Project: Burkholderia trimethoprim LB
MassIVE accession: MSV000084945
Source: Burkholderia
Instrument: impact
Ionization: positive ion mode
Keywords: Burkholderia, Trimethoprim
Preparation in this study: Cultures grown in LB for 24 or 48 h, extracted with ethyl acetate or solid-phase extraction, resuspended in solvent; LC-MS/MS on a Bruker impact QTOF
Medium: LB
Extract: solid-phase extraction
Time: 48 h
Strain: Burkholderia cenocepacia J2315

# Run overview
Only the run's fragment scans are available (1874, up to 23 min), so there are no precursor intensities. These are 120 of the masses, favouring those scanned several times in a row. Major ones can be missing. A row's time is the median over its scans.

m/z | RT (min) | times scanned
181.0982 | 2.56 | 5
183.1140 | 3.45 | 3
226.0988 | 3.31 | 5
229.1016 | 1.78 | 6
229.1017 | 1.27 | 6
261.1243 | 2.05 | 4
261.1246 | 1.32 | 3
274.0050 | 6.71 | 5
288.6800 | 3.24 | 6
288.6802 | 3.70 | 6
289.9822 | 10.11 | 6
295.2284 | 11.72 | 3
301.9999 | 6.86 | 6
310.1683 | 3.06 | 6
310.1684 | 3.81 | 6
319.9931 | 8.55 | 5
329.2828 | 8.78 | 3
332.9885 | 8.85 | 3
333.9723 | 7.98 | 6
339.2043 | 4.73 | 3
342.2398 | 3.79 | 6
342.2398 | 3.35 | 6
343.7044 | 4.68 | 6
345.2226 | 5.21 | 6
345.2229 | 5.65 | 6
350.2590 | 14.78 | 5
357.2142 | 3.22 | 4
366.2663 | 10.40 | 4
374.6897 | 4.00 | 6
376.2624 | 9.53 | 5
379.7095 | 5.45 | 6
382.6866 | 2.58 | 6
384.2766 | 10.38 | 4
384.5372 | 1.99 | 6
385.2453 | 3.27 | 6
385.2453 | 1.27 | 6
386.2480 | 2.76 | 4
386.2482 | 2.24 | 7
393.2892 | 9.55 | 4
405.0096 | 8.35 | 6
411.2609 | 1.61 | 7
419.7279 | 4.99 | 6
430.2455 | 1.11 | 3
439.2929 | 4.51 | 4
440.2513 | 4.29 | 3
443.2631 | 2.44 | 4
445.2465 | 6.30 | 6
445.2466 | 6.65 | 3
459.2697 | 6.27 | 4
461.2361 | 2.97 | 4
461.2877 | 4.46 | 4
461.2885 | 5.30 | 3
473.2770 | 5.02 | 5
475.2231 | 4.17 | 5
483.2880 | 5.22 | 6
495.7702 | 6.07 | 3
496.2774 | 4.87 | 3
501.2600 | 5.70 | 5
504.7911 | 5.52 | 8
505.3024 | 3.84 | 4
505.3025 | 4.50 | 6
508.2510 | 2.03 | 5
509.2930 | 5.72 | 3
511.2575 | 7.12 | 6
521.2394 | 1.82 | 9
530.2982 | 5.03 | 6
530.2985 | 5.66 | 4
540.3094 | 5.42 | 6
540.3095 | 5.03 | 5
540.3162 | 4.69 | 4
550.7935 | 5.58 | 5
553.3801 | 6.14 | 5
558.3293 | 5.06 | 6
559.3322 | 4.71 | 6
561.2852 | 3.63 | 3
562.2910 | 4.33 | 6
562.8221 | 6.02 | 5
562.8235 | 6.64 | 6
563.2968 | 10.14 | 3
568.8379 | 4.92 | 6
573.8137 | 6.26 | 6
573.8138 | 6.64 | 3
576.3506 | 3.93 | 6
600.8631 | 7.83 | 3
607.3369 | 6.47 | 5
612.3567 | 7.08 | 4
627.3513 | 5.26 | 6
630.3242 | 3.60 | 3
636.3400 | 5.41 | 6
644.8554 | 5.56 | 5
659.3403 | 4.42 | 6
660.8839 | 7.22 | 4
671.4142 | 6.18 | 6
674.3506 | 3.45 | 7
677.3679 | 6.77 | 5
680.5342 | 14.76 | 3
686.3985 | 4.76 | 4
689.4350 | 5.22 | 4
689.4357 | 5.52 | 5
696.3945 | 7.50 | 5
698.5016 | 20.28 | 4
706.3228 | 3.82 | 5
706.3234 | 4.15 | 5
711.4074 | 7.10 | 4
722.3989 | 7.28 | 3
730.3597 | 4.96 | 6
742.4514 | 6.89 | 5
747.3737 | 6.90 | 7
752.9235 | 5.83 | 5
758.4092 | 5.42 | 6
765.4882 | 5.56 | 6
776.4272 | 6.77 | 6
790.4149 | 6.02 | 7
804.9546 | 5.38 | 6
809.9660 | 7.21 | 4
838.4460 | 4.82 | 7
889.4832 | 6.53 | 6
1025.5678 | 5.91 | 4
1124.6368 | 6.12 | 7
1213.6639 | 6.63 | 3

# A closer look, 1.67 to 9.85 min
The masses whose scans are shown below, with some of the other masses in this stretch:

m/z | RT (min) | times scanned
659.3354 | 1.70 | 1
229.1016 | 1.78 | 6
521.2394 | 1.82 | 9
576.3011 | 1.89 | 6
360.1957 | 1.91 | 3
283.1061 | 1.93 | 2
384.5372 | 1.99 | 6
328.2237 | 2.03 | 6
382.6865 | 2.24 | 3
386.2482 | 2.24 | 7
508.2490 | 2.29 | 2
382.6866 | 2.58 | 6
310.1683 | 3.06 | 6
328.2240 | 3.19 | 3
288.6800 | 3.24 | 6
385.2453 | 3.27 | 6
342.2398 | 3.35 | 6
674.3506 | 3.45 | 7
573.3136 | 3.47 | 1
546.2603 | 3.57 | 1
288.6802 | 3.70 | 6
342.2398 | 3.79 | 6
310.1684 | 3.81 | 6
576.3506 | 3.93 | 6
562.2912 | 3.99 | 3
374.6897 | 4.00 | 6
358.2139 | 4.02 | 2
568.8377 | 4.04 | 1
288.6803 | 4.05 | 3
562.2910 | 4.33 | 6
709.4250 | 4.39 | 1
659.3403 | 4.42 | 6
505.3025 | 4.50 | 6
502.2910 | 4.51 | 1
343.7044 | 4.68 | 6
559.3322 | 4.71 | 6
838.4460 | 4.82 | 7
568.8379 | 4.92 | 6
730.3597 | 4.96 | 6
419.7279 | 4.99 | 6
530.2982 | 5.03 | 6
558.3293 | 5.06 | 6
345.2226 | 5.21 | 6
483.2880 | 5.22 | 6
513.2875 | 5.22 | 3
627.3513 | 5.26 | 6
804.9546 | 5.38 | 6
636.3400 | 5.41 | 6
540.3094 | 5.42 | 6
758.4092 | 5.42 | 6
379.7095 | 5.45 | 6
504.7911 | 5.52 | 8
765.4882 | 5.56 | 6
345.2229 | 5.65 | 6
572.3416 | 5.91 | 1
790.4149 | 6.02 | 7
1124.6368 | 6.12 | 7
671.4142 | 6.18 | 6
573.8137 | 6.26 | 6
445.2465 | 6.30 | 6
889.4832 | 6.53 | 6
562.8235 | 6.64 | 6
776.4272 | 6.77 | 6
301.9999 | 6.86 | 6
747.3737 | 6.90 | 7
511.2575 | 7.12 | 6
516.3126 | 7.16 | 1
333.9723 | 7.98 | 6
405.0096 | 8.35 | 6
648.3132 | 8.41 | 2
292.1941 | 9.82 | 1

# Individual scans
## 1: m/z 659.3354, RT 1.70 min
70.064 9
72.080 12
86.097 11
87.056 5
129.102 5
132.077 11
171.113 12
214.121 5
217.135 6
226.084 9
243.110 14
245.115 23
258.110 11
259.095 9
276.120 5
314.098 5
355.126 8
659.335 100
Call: Assigned product ions: 171.113 C8H15N2O2+, 86.097 C5H12N+. Likely formula C27H46N8O11 ([M+H]+, ion C27H47N8O11+). (p = 0.77)

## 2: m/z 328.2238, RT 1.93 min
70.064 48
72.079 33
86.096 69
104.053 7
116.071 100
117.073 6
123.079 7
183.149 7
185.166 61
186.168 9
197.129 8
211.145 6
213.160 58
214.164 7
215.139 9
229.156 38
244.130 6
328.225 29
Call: Assigned ions: 213.160 C11H21N2O2+, 185.166 C10H21N2O+, 116.071 C5H10NO2+, 86.096 C5H12N+. Likely formula C16H29N3O4 ([M+H]+, ion C16H30N3O4+). (p = 0.97).
Chance of each structure for C16H29N3O4 [M+H]+: Ile-Val-Pro, CCC(C)C(N)C(=O)NC(C(=O)N1CCCC1C(=O)O)C(C)C 10%; Val-Ile-Pro, CCC(C)C(NC(=O)C(N)C(C)C)C(=O)N1CCCC1C(=O)O 8%; Leu-Val-Pro, CC(C)CC(N)C(=O)NC(C(=O)N1CCCC1C(=O)O)C(C)C 6%; Val-Leu-Pro, CC(C)CC(NC(=O)C(N)C(C)C)C(=O)N1CCCC1C(=O)O 4%; not listed 72%

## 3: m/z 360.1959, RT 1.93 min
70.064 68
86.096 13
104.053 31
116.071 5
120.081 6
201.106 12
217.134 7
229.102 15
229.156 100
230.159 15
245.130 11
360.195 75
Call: Likely formula C16H29N3O4S ([M+H]+, ion C16H30N3O4S+). (p = 0.77).
Chance of each structure for C16H29N3O4S [M+H]+: Met-Pro-Ile, CCC(C)C(NC(=O)C1CCCN1C(=O)C(N)CCSC)C(=O)O 19%; Met-Pro-Leu, CSCCC(N)C(=O)N1CCCC1C(=O)NC(CC(C)C)C(=O)O 8%; Met-Ile-Pro, CCC(C)C(NC(=O)C(N)CCSC)C(=O)N1CCCC1C(=O)O 7%; Met-Leu-Pro, CSCCC(N)C(=O)NC(CC(C)C)C(=O)N1CCCC1C(=O)O 3%; not listed 63%

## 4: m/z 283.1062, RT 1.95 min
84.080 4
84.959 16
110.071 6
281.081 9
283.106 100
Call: Best ion formula, uncertain: C14H16N2NaO3+. This scan alone may not settle the call.

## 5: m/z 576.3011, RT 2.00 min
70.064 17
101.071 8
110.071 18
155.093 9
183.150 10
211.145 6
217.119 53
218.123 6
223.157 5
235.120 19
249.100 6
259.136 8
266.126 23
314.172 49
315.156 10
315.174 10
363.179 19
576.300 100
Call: By mass alone: 110.071 C5H8N3+, 101.071 C4H9N2O+. Often a marker: 110.071 (histidine immonium); isomers are possible. No confident formula. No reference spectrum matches.

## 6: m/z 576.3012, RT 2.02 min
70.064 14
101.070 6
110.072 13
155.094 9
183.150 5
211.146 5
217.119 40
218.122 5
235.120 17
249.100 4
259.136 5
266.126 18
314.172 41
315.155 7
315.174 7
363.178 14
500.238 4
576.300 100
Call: Best ion formula, uncertain: C23H42N7O10+. This spectrum alone may not be enough to confirm it. (p = 0.61)

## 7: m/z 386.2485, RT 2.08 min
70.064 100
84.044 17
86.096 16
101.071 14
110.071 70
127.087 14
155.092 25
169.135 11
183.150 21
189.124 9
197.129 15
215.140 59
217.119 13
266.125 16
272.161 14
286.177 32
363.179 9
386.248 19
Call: Best ion formula, uncertain: C18H33N4O5+. The selected precursor is its M+1 isotope peak. (p = 0.63)

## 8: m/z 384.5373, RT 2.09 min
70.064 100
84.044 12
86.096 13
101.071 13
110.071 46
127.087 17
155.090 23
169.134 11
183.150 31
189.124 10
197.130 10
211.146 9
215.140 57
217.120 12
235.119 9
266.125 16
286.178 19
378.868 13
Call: By mass alone: 101.071 C4H9N2O+, 86.096 C5H12N+. No confident formula. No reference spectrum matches.

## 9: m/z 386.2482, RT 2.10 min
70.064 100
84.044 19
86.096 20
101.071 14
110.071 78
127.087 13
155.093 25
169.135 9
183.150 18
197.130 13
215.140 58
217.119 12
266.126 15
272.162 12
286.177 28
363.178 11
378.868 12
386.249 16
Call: By mass alone: 110.071 C5H8N3+, 101.071 C4H9N2O+, 86.096 C5H12N+. Often a marker: 110.071 (histidine immonium), 86.096 (leucine or isoleucine immonium); isomers are possible. No confident formula. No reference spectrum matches.

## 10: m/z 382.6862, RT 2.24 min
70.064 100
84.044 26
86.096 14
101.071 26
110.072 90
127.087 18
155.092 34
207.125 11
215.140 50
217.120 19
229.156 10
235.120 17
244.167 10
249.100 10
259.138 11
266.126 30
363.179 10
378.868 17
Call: By mass alone: 101.071 C4H9N2O+, 86.096 C5H12N+, 84.044 C4H6NO+. Often a marker: 84.044 (glutamate or glutamine fragment); isomers are possible. No confident formula. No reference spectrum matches.

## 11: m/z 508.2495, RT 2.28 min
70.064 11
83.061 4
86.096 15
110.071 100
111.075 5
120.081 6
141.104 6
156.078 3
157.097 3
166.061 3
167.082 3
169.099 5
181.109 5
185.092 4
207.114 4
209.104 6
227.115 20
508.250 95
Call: By mass alone: 141.104 C7H13N2O+, 120.081 C8H10N+, 110.071 C5H8N3+, 86.096 C5H12N+. Often a marker: 110.071 (histidine immonium), 86.096 (leucine or isoleucine immonium); isomers are possible. No confident formula. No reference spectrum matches.

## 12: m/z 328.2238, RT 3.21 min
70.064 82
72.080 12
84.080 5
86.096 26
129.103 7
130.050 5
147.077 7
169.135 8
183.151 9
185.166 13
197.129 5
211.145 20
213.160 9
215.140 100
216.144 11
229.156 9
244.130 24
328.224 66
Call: Likely formula C16H29N3O4 ([M+H]+, ion C16H30N3O4+). (p = 0.99).
Chance of each structure for C16H29N3O4 [M+H]+: Ile-Pro-Val, CCC(C)C(N)C(=O)N1CCCC1C(=O)NC(C(=O)O)C(C)C 13%; Leu-Pro-Val, CC(C)CC(N)C(=O)N1CCCC1C(=O)NC(C(=O)O)C(C)C 3%; not listed 84%

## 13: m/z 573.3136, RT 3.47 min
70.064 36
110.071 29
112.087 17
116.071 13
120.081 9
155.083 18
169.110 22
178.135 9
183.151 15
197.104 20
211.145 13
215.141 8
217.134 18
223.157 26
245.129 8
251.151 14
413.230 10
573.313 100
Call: Fragments: 169.110 C7H13N4O+, 110.071 C5H8N3+. The ion is C27H41N8O6+. (p = 0.99)

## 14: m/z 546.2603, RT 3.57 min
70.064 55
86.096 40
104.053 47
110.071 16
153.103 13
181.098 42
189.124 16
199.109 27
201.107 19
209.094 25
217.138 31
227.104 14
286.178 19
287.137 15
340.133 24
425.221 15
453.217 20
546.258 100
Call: Assigned ions: 217.138 C10H21N2OS+, 181.098 C9H13N2O2+, 104.053 C4H10NS+, 86.096 C5H12N+. Likely formula C23H39N5O8S ([M+H]+, ion C23H40N5O8S+). (p = 0.91)

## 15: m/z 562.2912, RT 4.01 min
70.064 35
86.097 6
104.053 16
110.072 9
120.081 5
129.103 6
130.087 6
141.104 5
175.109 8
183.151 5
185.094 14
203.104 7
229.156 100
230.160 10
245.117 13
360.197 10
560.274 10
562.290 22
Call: Fragments: 360.197 C16H30N3O4S+, 185.094 C8H13N2O3+, 104.053 C4H10NS+. Likely formula C24H43N5O8S ([M+H]+, ion C24H44N5O8S+). (p = 0.86)

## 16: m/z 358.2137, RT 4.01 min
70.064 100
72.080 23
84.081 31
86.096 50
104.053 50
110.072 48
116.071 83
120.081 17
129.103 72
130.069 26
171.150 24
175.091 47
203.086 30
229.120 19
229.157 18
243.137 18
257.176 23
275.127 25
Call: By mass alone: 120.081 C8H10N+, 116.071 C5H10NO2+, 86.096 C5H12N+, 84.081 C5H10N+, 72.080 C4H10N+. Often a marker: 120.081 (phenylalanine immonium), 86.096 (leucine or isoleucine immonium), 84.081 (lysine or pipecolate immonium); isomers are possible. No confident formula. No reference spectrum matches.

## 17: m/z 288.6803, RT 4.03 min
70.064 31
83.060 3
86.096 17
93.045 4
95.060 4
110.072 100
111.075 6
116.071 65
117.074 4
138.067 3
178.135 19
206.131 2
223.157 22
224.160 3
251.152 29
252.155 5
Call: By mass alone: 86.096 C5H12N+. Often a marker: 86.096 (leucine or isoleucine immonium); isomers are possible. No confident formula. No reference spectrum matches.

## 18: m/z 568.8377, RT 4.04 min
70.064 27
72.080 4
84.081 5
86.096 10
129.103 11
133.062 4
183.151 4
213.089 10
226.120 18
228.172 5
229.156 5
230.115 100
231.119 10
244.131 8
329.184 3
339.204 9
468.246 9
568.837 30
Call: By mass alone: 86.096 C5H12N+, 84.081 C5H10N+, 70.064 C4H8N+. Often a marker: 70.064 (proline immonium); isomers are possible. No confident formula. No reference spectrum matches.

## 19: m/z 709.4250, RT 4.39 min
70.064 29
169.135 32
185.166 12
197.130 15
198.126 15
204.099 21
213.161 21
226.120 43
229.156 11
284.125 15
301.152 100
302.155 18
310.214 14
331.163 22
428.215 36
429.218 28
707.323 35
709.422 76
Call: Peaks explained: 429.218 C22H29N4O5+, 226.120 C10H16N3O3+, 213.161 C11H21N2O2+, 197.130 C10H17N2O2+, 169.135 C9H17N2O+, 70.064 C4H8N+. Likely formula C33H56N8O9 ([M+H]+, ion C33H57N8O9+). (p = 0.83) Likely class: Polypeptides.

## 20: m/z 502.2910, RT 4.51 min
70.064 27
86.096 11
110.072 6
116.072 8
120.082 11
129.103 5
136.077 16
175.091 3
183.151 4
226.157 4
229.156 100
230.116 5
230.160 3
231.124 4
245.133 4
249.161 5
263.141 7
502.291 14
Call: Best ion formula, uncertain: C22H40N5O8+. This spectrum alone may not be enough to confirm it. (p = 0.53)

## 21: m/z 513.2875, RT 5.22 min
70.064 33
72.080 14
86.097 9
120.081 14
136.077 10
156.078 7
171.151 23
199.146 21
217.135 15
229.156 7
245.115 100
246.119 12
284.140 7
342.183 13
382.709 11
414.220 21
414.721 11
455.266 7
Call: By mass alone: 171.151 C9H19N2O+, 120.081 C8H10N+, 86.097 C5H12N+, 72.080 C4H10N+, 70.064 C4H8N+. Often a marker: 70.064 (proline immonium); isomers are possible. No confident formula. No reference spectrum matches.

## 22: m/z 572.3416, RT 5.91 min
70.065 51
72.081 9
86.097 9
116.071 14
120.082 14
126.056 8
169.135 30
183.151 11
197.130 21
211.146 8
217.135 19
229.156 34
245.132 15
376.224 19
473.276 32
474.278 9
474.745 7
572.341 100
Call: By mass alone: 120.082 C8H10N+, 116.071 C5H10NO2+, 86.097 C5H12N+, 72.081 C4H10N+, 70.065 C4H8N+. Often a marker: 120.082 (phenylalanine immonium), 86.097 (leucine or isoleucine immonium), 70.065 (proline immonium); isomers are possible. No confident formula. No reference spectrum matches.

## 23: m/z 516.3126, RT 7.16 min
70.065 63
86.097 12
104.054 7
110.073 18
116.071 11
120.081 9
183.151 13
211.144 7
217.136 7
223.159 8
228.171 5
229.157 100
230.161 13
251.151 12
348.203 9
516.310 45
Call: By mass alone: 120.081 C8H10N+, 116.071 C5H10NO2+, 86.097 C5H12N+, 70.065 C4H8N+. Often a marker: 70.065 (proline immonium); isomers are possible. No confident formula. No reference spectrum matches.

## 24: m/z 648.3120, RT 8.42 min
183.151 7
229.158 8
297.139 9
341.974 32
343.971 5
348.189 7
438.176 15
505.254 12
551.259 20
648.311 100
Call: Fragment formulas: 551.259 C26H36N6NaO6+, 505.254 C25H34N6NaO4+. Likely formula C31H43N7O7 ([M+Na]+, ion C31H43N7NaO7+). (p = 0.90)

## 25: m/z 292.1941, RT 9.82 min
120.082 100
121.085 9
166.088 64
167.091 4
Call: Fragment formulas: 166.088 C9H12NO2+, 120.082 C8H10N+. [M+H]+ of C17H25NO3, probably Phe-C8:0, CCCCCCCC(=O)NC(Cc1ccccc1)C(=O)O. (p = 0.71).
Chance of each structure for C17H25NO3 [M+H]+: Phe-C8:0, CCCCCCCC(=O)NC(Cc1ccccc1)C(=O)O 71%; not listed 29%

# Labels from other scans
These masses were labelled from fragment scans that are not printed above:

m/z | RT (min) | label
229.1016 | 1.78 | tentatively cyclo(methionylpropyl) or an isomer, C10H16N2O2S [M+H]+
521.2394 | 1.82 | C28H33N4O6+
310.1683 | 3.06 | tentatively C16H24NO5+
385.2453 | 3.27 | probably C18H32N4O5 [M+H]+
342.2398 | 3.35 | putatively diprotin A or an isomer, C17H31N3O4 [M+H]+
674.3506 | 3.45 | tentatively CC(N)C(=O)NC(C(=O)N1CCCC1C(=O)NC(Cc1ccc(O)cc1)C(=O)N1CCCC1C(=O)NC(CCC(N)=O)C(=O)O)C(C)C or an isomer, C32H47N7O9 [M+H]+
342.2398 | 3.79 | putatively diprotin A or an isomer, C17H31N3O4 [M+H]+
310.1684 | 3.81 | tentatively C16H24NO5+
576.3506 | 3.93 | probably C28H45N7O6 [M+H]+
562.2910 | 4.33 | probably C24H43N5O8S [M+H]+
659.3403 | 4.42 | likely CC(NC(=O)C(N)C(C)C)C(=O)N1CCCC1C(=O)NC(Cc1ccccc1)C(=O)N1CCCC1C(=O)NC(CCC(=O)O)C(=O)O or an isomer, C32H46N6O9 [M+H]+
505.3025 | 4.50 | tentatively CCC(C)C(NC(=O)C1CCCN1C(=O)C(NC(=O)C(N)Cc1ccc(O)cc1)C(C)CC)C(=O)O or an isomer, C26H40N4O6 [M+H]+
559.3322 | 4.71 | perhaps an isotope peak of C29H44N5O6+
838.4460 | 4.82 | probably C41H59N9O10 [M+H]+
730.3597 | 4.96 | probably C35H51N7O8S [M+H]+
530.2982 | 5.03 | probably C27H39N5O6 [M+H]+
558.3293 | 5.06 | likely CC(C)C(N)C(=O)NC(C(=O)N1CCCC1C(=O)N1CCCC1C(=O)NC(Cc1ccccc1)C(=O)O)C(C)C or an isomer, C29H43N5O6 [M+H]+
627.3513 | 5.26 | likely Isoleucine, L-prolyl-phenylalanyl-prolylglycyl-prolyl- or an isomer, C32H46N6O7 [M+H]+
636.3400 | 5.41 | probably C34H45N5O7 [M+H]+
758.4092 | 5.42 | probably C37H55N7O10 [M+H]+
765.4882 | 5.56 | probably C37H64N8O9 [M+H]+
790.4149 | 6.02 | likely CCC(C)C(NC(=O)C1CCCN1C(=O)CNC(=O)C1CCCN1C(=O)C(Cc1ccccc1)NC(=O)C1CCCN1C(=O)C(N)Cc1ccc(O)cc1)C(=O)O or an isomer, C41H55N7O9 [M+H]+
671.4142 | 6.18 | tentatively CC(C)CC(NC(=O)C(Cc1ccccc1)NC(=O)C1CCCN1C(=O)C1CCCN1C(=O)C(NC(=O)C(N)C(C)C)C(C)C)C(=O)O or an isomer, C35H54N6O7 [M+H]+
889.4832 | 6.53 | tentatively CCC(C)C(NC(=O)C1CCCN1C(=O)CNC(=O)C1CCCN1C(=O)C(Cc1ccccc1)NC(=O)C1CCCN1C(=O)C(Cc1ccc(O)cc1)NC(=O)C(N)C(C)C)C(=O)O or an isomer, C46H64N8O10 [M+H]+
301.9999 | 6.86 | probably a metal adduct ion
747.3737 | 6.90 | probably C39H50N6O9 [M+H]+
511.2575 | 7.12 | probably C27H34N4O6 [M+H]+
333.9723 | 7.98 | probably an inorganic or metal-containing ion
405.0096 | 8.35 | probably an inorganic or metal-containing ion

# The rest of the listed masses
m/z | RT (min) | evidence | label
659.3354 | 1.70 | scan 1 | probably C27H46N8O11 [M+H]+
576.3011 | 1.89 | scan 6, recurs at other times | tentatively C23H42N7O10+ (perhaps background, or a peak's tail)
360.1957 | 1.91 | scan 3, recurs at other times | probably C16H29N3O4S [M+H]+ (perhaps background, or a peak's tail)
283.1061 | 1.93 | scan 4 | tentatively C14H16N2NaO3+
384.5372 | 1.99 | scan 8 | unassigned
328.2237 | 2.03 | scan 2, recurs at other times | probably C16H29N3O4 [M+H]+ (perhaps background, or a peak's tail)
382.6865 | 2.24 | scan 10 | unassigned
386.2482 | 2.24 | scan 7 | perhaps an isotope peak of C18H33N4O5+
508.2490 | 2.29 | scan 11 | unassigned
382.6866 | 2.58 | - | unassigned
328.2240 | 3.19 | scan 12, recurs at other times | probably C16H29N3O4 [M+H]+ (perhaps background, or a peak's tail)
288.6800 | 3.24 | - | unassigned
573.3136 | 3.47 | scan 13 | C27H41N8O6+
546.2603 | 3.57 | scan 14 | probably C23H39N5O8S [M+H]+
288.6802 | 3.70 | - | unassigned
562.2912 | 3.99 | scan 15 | probably C24H43N5O8S [M+H]+
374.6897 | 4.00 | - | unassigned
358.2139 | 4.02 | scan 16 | unassigned
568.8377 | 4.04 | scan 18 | unassigned
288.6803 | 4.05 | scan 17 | unassigned
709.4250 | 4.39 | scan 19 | probably C33H56N8O9 [M+H]+
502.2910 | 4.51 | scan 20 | tentatively C22H40N5O8+
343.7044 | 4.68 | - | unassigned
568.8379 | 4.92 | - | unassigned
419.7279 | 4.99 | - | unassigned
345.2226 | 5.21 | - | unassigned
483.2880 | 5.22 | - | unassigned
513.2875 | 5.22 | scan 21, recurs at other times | unassigned (perhaps background, or a peak's tail)
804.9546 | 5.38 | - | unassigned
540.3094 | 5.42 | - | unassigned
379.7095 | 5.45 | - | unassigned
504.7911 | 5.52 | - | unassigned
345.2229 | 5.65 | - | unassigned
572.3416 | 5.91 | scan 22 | unassigned
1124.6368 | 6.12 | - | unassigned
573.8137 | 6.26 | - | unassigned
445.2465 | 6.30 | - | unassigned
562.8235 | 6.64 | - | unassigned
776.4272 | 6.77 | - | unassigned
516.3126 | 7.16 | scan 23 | unassigned
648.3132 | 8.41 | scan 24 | probably C31H43N7O7 [M+Na]+
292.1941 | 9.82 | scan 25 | likely Phe-C8:0, C17H25NO3 [M+H]+